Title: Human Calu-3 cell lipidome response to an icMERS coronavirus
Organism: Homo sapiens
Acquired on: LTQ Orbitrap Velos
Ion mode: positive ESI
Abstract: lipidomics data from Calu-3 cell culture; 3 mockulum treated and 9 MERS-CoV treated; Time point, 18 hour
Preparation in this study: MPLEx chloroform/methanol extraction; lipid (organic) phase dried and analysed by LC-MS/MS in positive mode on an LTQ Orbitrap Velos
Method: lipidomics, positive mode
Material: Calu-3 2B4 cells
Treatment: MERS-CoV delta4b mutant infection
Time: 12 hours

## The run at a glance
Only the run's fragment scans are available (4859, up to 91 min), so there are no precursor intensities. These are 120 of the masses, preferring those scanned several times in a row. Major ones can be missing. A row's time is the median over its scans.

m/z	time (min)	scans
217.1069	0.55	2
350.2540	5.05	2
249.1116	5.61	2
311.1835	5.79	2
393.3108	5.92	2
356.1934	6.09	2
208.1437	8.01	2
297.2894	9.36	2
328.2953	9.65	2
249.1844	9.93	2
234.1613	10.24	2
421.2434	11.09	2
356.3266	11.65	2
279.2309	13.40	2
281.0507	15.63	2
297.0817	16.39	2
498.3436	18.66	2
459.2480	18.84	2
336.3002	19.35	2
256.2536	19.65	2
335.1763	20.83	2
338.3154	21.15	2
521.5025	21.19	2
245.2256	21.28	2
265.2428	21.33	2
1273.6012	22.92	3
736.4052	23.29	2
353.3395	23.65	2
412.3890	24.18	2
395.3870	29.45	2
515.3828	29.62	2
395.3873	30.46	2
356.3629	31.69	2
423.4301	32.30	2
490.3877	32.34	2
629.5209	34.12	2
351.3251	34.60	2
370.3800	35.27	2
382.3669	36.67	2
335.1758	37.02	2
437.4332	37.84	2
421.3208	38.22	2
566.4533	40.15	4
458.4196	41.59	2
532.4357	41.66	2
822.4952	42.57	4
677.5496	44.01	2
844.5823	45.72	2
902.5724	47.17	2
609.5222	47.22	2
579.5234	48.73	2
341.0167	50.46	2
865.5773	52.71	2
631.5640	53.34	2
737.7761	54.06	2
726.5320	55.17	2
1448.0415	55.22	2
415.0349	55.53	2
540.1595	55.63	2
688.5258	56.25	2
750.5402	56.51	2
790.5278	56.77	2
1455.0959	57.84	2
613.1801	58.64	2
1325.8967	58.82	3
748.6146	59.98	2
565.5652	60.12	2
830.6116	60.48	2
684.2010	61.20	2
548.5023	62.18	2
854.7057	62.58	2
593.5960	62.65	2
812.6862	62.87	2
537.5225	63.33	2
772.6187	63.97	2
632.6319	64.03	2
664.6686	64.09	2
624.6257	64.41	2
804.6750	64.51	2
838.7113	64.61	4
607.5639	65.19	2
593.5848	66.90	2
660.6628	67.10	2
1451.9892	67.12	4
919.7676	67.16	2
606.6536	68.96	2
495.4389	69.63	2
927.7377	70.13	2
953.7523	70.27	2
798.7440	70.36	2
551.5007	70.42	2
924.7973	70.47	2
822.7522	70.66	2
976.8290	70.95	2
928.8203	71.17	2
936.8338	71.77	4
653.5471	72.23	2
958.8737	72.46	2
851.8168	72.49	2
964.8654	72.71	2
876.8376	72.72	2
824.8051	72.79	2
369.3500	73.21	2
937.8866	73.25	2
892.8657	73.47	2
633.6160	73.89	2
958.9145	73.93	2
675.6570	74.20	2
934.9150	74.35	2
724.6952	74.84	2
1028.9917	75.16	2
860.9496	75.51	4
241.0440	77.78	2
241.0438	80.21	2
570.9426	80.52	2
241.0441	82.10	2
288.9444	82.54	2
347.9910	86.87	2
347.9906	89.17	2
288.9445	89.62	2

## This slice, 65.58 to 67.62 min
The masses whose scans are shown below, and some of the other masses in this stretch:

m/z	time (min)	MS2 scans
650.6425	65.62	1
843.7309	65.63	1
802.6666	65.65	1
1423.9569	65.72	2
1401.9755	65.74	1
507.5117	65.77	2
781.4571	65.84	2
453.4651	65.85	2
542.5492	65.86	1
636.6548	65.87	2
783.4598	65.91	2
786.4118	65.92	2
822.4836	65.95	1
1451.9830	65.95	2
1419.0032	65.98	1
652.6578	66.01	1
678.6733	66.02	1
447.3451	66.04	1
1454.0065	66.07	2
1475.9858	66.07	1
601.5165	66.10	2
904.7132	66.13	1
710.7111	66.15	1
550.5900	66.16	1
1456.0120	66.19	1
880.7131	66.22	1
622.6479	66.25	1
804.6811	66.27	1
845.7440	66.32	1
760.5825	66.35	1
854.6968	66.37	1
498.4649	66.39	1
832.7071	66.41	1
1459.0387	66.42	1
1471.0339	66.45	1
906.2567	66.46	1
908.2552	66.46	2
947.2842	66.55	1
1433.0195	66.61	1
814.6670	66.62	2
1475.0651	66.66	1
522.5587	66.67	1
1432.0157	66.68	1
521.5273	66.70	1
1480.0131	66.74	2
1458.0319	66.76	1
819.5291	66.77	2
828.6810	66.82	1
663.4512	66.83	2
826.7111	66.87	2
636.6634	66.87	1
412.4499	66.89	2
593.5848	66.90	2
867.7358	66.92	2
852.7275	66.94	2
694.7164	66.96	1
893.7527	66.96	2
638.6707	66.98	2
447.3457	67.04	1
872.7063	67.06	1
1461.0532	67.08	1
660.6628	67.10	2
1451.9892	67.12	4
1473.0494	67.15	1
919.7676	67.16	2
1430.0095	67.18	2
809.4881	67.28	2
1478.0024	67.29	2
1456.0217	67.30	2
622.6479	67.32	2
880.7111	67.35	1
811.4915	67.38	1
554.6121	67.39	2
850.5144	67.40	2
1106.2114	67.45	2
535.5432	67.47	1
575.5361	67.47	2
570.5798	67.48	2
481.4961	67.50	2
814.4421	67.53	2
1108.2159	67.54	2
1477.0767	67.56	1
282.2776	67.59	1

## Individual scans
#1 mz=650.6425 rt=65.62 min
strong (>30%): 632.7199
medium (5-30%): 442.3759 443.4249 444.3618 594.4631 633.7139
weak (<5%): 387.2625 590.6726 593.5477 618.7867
The ion is C42H84NO3+. A better scan would help confirm this.

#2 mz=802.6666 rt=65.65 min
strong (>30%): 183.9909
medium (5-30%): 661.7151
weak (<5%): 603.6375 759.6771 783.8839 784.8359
Tentative composition C46H93NO7P+. A better scan would help confirm this.

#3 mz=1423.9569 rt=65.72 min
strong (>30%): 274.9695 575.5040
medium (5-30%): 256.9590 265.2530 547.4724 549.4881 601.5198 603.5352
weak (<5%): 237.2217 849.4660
Tentatively the lipid CL 68:4 (C77H142O17P2, [M+Na]+). Estimated probability 0.53.
Peaks:
  274.9695: C3H10NaO9P2+
  265.2530: C18H33O+
  256.9590: C3H8NaO8P2+
  237.2217: C16H29O+

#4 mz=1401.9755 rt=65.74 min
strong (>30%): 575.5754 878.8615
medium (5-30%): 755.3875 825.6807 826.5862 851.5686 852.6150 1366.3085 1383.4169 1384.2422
Elutes with scan 3, and the two masses fit one molecule, C77H142O17P2, as [M+Na]+ there and [M+H]+ here. So this ion is probably C77H143O17P2+.

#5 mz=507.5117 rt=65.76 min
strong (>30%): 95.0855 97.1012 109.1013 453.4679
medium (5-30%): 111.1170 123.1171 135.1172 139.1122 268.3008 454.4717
Tentative composition C34H67O2+. Estimated probability 0.52.
Peaks:
  453.4679: C30H61O2+ loss of C4H6
  139.1122: C9H15O+
  135.1172: C10H15+
  123.1171: C9H15+
  111.1170: C8H15+
  109.1013: C8H13+
  97.1012: C7H13+
  95.0855: C7H11+

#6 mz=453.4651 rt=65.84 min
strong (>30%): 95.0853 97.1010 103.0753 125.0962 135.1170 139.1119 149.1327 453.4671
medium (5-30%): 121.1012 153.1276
[M+H]+ of C30H60O2; a weak lead is methyl nonacosanoate, CCCCCCCCCCCCCCCCCCCCCCCCCCCCC(=O)OC or something close to it. Estimated probability 0.51. Class: Fatty Acyls.
Possible structures for C30H60O2 [M+H]+ (probability):
  methyl nonacosanoate, CCCCCCCCCCCCCCCCCCCCCCCCCCCCC(=O)OC (0.37)
  ethyl octacosanoate, CCCCCCCCCCCCCCCCCCCCCCCCCCCC(=O)OCC (0.06)
  Octyl docosanoate, CCCCCCCCCCCCCCCCCCCCCC(=O)OCCCCCCCC (0.04)
  other (0.53)
Peaks:
  453.4671: C30H61O2+ precursor
  153.1276: C10H17O+
  149.1327: C11H17+
  139.1119: C9H15O+
  135.1170: C10H15+
  125.0962: C8H13O+
  121.1012: C9H13+
  103.0753: C5H11O2+
  97.1010: C7H13+
  95.0853: C7H11+

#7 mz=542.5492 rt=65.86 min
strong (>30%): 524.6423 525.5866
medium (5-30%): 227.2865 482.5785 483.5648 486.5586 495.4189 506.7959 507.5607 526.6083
Tentative composition C34H72NO3+. A better scan would help confirm this. Much of the strong signal is not assigned to this ion.

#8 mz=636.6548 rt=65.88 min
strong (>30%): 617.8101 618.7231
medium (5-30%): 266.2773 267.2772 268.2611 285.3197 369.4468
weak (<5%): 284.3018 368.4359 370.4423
Likely inorganic or metal-containing ion. Estimated probability 0.80.

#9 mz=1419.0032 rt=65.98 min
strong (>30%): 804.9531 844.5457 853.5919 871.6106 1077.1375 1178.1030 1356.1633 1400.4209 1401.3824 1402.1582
Tentative composition C77H146NO17P2+. Much of the strong signal is not assigned to this ion.

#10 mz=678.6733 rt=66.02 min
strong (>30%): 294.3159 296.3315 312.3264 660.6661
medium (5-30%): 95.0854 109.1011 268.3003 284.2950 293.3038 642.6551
Tentatively the lipid Cer 44:1;O2 (C44H87NO3, [M+H]+). Estimated probability 0.65.
Peaks:
  660.6661: C44H86NO2+ loss of H2O
  642.6551: C44H84NO+ loss of 2 H2O
  312.3264: C20H42NO+
  296.3315: C20H42N+
  294.3159: C20H40N+
  284.2950: C18H38NO+
  268.3003: C18H38N+
  109.1011: C8H13+
  95.0854: C7H11+

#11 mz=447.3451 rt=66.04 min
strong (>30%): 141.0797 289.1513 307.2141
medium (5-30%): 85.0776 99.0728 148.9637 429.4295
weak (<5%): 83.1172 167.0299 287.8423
Tentative composition C28H47O4+. A better scan would help confirm this. Much of the strong signal is not assigned to this ion.

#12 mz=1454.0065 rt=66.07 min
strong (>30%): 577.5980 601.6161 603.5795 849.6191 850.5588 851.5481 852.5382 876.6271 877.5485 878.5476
Tentative composition C81H147O17P2+. Another ion of the same compound would help confirm this. Much of the strong signal is not assigned to this ion.

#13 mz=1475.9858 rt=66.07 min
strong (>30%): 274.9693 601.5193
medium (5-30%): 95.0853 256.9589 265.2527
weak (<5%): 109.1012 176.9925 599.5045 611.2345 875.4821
Tentative composition C81H146NaO17P2+. Estimated probability 0.71. Class: Glycerophospholipids.
Peaks:
  274.9693: C3H10NaO9P2+
  265.2527: C18H33O+
  256.9589: C3H8NaO8P2+
  109.1012: C8H13+
  95.0853: C7H11+

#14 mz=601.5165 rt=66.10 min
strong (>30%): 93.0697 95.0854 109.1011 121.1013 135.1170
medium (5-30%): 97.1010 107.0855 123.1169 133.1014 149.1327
Tentative composition C39H69O4+. Estimated probability 0.85.
Peaks:
  149.1327: C11H17+
  135.1170: C10H15+
  133.1014: C10H13+
  123.1169: C9H15+
  121.1013: C9H13+
  109.1011: C8H13+
  107.0855: C8H11+
  97.1010: C7H13+
  95.0854: C7H11+
  93.0697: C7H9+

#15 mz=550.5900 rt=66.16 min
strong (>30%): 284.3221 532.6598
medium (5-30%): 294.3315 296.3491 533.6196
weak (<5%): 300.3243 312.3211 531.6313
The ion is C37H76NO+. A better scan would help confirm this.

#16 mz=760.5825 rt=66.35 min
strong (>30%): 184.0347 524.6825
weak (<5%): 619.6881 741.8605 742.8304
The ion is C42H83NO8P+. A better scan would help confirm this.

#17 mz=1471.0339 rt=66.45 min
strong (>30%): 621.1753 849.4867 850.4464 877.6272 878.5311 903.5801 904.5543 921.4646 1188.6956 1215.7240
Tentative composition C81H150NO17P2+. Much of the strong signal is not assigned to this ion.

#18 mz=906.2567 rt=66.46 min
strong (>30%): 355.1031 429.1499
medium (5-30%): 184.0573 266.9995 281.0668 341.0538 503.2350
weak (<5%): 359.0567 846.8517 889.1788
Likely siloxane background ion. A better scan would help confirm this. Estimated probability 0.93.

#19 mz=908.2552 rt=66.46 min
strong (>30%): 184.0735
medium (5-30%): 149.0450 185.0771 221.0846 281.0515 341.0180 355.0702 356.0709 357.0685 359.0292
Likely siloxane background ion. A better scan would help confirm this. Estimated probability 0.93.

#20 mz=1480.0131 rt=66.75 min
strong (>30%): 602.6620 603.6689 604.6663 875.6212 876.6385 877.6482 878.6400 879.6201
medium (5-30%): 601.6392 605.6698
Tentative composition C81H148NaO17P2+. The selected precursor is its M+2 isotope peak.

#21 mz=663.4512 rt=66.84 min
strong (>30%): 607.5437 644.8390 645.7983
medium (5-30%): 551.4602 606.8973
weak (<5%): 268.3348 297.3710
The ion is C42H64O4P+. A better scan would help confirm this. Much of the strong signal is not assigned to this ion.

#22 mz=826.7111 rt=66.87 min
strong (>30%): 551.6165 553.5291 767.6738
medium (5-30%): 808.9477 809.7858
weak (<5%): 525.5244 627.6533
The ion is C49H96NO8+. A better scan would help confirm this.

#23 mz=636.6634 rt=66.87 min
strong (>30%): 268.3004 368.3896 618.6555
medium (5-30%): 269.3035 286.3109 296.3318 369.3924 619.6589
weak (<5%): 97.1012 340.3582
[M+H]+ of C42H85NO2; a weak lead is N-[(2S,3R)-3-hydroxyoctadecan-2-yl]tetracosanamide, CCCCCCCCCCCCCCCCCCCCCCCC(=O)NC(C)C(O)CCCCCCCCCCCCCCC or something close to it. Estimated probability 0.57.
Peaks:
  618.6555: C42H84NO+ loss of H2O
  368.3896: C24H50NO+
  296.3318: C20H42N+
  286.3109: C18H40NO+
  268.3004: C18H38N+

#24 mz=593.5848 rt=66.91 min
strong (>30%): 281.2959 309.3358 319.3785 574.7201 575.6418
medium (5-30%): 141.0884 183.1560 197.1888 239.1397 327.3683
Tentative composition C39H77O3+. A better scan would help confirm this.

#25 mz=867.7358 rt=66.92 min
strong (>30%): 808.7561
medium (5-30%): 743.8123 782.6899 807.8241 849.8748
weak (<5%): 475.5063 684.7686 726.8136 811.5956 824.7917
The ion is C51H99N2O8+. Another ion of the same compound would help confirm this. Much of the strong signal is not assigned to this ion.

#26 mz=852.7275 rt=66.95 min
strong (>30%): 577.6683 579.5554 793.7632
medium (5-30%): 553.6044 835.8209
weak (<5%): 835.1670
Tentative composition C51H98NO8+. A better scan would help confirm this.

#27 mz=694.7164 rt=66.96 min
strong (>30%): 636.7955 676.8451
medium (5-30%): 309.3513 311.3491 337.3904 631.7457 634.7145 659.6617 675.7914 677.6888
Likely inorganic or metal-containing ion. Estimated probability 0.65.

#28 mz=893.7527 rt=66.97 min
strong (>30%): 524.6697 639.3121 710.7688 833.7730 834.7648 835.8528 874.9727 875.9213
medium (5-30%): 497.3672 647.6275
Tentative composition C53H101N2O8+. Another ion of the same compound would help confirm this.

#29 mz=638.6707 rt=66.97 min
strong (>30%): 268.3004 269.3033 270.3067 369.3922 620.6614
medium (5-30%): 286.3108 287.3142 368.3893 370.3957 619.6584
Tentative composition C42H86NO2+. The selected precursor is its M+2 isotope peak.

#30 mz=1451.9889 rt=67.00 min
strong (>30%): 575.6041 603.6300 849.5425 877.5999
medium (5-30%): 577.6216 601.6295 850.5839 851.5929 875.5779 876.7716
Tentative composition C79H146NaO17P2+. A better scan would help confirm this. Much of the strong signal is not assigned to this ion.

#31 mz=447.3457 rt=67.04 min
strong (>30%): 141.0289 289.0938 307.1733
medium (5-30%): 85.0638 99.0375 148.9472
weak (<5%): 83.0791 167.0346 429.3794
Tentative composition C28H47O4+. A better scan would help confirm this. Much of the strong signal is not assigned to this ion.

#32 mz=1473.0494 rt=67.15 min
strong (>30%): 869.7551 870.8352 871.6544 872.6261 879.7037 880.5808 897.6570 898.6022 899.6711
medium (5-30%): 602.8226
Tentative composition C81H152NO17P2+. Much of the strong signal is not assigned to this ion.

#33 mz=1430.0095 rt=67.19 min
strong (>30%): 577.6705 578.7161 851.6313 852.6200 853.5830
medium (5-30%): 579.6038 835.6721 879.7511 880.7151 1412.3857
Tentative composition C79H147O17P2+. Another ion of the same compound would help confirm this. Much of the strong signal is not assigned to this ion.

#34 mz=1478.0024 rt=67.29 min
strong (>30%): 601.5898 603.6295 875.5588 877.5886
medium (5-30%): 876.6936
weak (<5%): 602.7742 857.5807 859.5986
Tentative composition C81H148NaO17P2+. A better scan would help confirm this. Much of the strong signal is not assigned to this ion.

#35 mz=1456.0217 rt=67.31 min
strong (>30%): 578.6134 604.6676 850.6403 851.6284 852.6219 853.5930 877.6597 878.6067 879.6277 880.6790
Tentative composition C81H149O17P2+. Another ion of the same compound would help confirm this. Much of the strong signal is not assigned to this ion.

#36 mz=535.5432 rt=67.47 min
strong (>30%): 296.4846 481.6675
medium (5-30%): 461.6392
Likely inorganic or metal-containing ion. A better scan would help confirm this. Estimated probability 0.78.

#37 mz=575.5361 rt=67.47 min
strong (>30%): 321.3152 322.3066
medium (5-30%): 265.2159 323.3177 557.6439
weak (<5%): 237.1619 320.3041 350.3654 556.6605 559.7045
Tentative composition C36H72NaO3+. Another ion of the same compound would help confirm this.

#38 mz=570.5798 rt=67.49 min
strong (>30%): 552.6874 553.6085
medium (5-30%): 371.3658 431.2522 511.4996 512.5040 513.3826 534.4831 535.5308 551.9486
Tentative composition C36H76NO3+. A better scan would help confirm this.

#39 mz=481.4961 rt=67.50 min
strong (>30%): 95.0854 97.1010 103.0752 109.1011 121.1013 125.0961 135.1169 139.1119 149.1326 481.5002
[M+H]+ of C32H64O2; a weak lead is Methyl hentriacontanoate, CCCCCCCCCCCCCCCCCCCCCCCCCCCCCCC(=O)OC or something close to it. Estimated probability 0.51. Class: Fatty Acyls.
Possible structures for C32H64O2 [M+H]+ (probability):
  Methyl hentriacontanoate, CCCCCCCCCCCCCCCCCCCCCCCCCCCCCCC(=O)OC (0.21)
  ethyl triacontanoate, CCCCCCCCCCCCCCCCCCCCCCCCCCCCCC(=O)OCC (0.05)
  hexyl hexacosanoate, CCCCCCCCCCCCCCCCCCCCCCCCCC(=O)OCCCCCC (0.04)
  other (0.70)
Peaks:
  481.5002: C32H65O2+ precursor
  149.1326: C11H17+
  139.1119: C9H15O+
  135.1169: C10H15+
  125.0961: C8H13O+
  121.1013: C9H13+
  109.1011: C8H13+
  103.0752: C5H11O2+
  97.1010: C7H13+
  95.0854: C7H11+

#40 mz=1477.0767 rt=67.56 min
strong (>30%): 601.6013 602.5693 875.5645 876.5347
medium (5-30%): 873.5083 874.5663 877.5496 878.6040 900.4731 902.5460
Tentative composition C81H154NO17P2+. The selected precursor is its M+2 isotope peak.

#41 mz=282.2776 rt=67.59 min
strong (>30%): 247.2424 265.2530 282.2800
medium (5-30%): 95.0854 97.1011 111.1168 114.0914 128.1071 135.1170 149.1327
Tentatively the lipid FA 18:1 amide (C18H35NO, [M+H]+). Estimated probability 0.62.
Peaks:
  282.2800: C18H36NO+ precursor
  265.2530: C18H33O+ loss of NH3
  247.2424: C18H31+ loss of H2O + NH3
  149.1327: C11H17+
  135.1170: C10H15+
  128.1071: C7H14NO+
  114.0914: C6H12NO+
  111.1168: C8H15+
  97.1011: C7H13+
  95.0854: C7H11+

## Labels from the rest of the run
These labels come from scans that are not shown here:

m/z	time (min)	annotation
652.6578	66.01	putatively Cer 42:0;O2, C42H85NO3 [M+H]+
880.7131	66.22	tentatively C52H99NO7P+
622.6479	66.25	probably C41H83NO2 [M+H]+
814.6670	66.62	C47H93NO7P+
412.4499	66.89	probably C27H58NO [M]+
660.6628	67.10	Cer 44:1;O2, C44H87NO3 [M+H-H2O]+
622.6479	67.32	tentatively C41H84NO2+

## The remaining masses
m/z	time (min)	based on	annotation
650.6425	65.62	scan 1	probably C42H84NO3+
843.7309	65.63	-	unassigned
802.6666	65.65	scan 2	tentatively C46H93NO7P+
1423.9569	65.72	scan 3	tentatively CL 68:4, C77H142O17P2 [M+Na]+
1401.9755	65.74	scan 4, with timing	probably [M+H]+ of the molecule that gives 1423.9569 (tentatively CL 68:4)
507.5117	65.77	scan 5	tentatively C34H67O2+
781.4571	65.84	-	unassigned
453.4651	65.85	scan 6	tentatively methyl nonacosanoate or an isomer, C30H60O2 [M+H]+
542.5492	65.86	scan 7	tentatively C34H72NO3+ (the spectrum may be mixed)
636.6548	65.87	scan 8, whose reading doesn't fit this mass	unassigned
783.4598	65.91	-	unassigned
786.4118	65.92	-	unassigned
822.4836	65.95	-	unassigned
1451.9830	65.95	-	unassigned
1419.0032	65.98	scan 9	tentatively C77H146NO17P2+ (the spectrum may be mixed)
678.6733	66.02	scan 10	tentatively Cer 44:1;O2, C44H87NO3 [M+H]+
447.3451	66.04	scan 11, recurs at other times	tentatively C28H47O4+ (the spectrum may be mixed) (perhaps background, or a peak's tail)
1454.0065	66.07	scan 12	tentatively C81H147O17P2+ (the spectrum may be mixed)
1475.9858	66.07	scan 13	tentatively C81H146NaO17P2+
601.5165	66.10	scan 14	tentatively C39H69O4+
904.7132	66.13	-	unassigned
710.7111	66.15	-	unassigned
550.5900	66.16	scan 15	probably C37H76NO+
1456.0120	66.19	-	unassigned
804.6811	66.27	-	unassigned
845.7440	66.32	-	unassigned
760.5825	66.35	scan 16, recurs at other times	probably C42H83NO8P+ (perhaps background, or a peak's tail)
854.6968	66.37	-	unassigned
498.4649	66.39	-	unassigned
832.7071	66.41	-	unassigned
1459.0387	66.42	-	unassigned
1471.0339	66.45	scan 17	tentatively C81H150NO17P2+ (the spectrum may be mixed)
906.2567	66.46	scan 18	probably a siloxane background ion
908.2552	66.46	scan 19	probably a siloxane background ion
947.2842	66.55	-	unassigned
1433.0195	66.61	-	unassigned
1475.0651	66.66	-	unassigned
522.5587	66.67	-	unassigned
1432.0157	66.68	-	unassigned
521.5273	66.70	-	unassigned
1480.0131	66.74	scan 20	perhaps an isotope peak of C81H148NaO17P2+
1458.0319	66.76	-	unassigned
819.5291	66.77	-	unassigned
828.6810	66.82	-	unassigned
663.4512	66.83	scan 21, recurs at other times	probably C42H64O4P+ (the spectrum may be mixed) (perhaps background, or a peak's tail)
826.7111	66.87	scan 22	probably C49H96NO8+
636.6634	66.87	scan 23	tentatively N-[(2S,3R)-3-hydroxyoctadecan-2-yl]tetracosanamide or an isomer, C42H85NO2 [M+H]+
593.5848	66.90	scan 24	tentatively C39H77O3+
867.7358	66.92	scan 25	probably C51H99N2O8+ (the spectrum may be mixed)
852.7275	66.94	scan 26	tentatively C51H98NO8+
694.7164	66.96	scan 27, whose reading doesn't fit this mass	unassigned
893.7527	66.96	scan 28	tentatively C53H101N2O8+
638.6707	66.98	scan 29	perhaps an isotope peak of C42H86NO2+
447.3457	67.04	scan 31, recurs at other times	tentatively C28H47O4+ (the spectrum may be mixed) (perhaps background, or a peak's tail)
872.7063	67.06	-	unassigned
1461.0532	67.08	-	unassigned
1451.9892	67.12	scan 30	tentatively C79H146NaO17P2+ (the spectrum may be mixed)
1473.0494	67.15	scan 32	tentatively C81H152NO17P2+ (the spectrum may be mixed)
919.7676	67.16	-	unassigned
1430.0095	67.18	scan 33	tentatively C79H147O17P2+ (the spectrum may be mixed)
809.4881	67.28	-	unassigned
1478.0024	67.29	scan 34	tentatively C81H148NaO17P2+ (the spectrum may be mixed)
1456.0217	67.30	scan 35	tentatively C81H149O17P2+ (the spectrum may be mixed)
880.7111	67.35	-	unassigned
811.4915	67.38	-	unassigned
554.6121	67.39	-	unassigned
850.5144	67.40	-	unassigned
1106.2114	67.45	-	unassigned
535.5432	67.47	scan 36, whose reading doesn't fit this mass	unassigned
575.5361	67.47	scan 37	tentatively C36H72NaO3+
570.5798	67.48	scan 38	tentatively C36H76NO3+
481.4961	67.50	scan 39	tentatively Methyl hentriacontanoate or an isomer, C32H64O2 [M+H]+
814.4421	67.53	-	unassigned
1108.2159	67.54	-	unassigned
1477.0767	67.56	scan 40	perhaps an isotope peak of C81H154NO17P2+
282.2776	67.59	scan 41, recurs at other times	tentatively FA 18:1 amide, C18H35NO [M+H]+, usually a lab contaminant (perhaps background, or a peak's tail)

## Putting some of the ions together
- At 65.72 min, 2 masses probably come from one molecule, tentatively CL 68:4 (C77H142O17P2): 1423.9569 [M+Na]+ and 1401.9755 [M+H]+.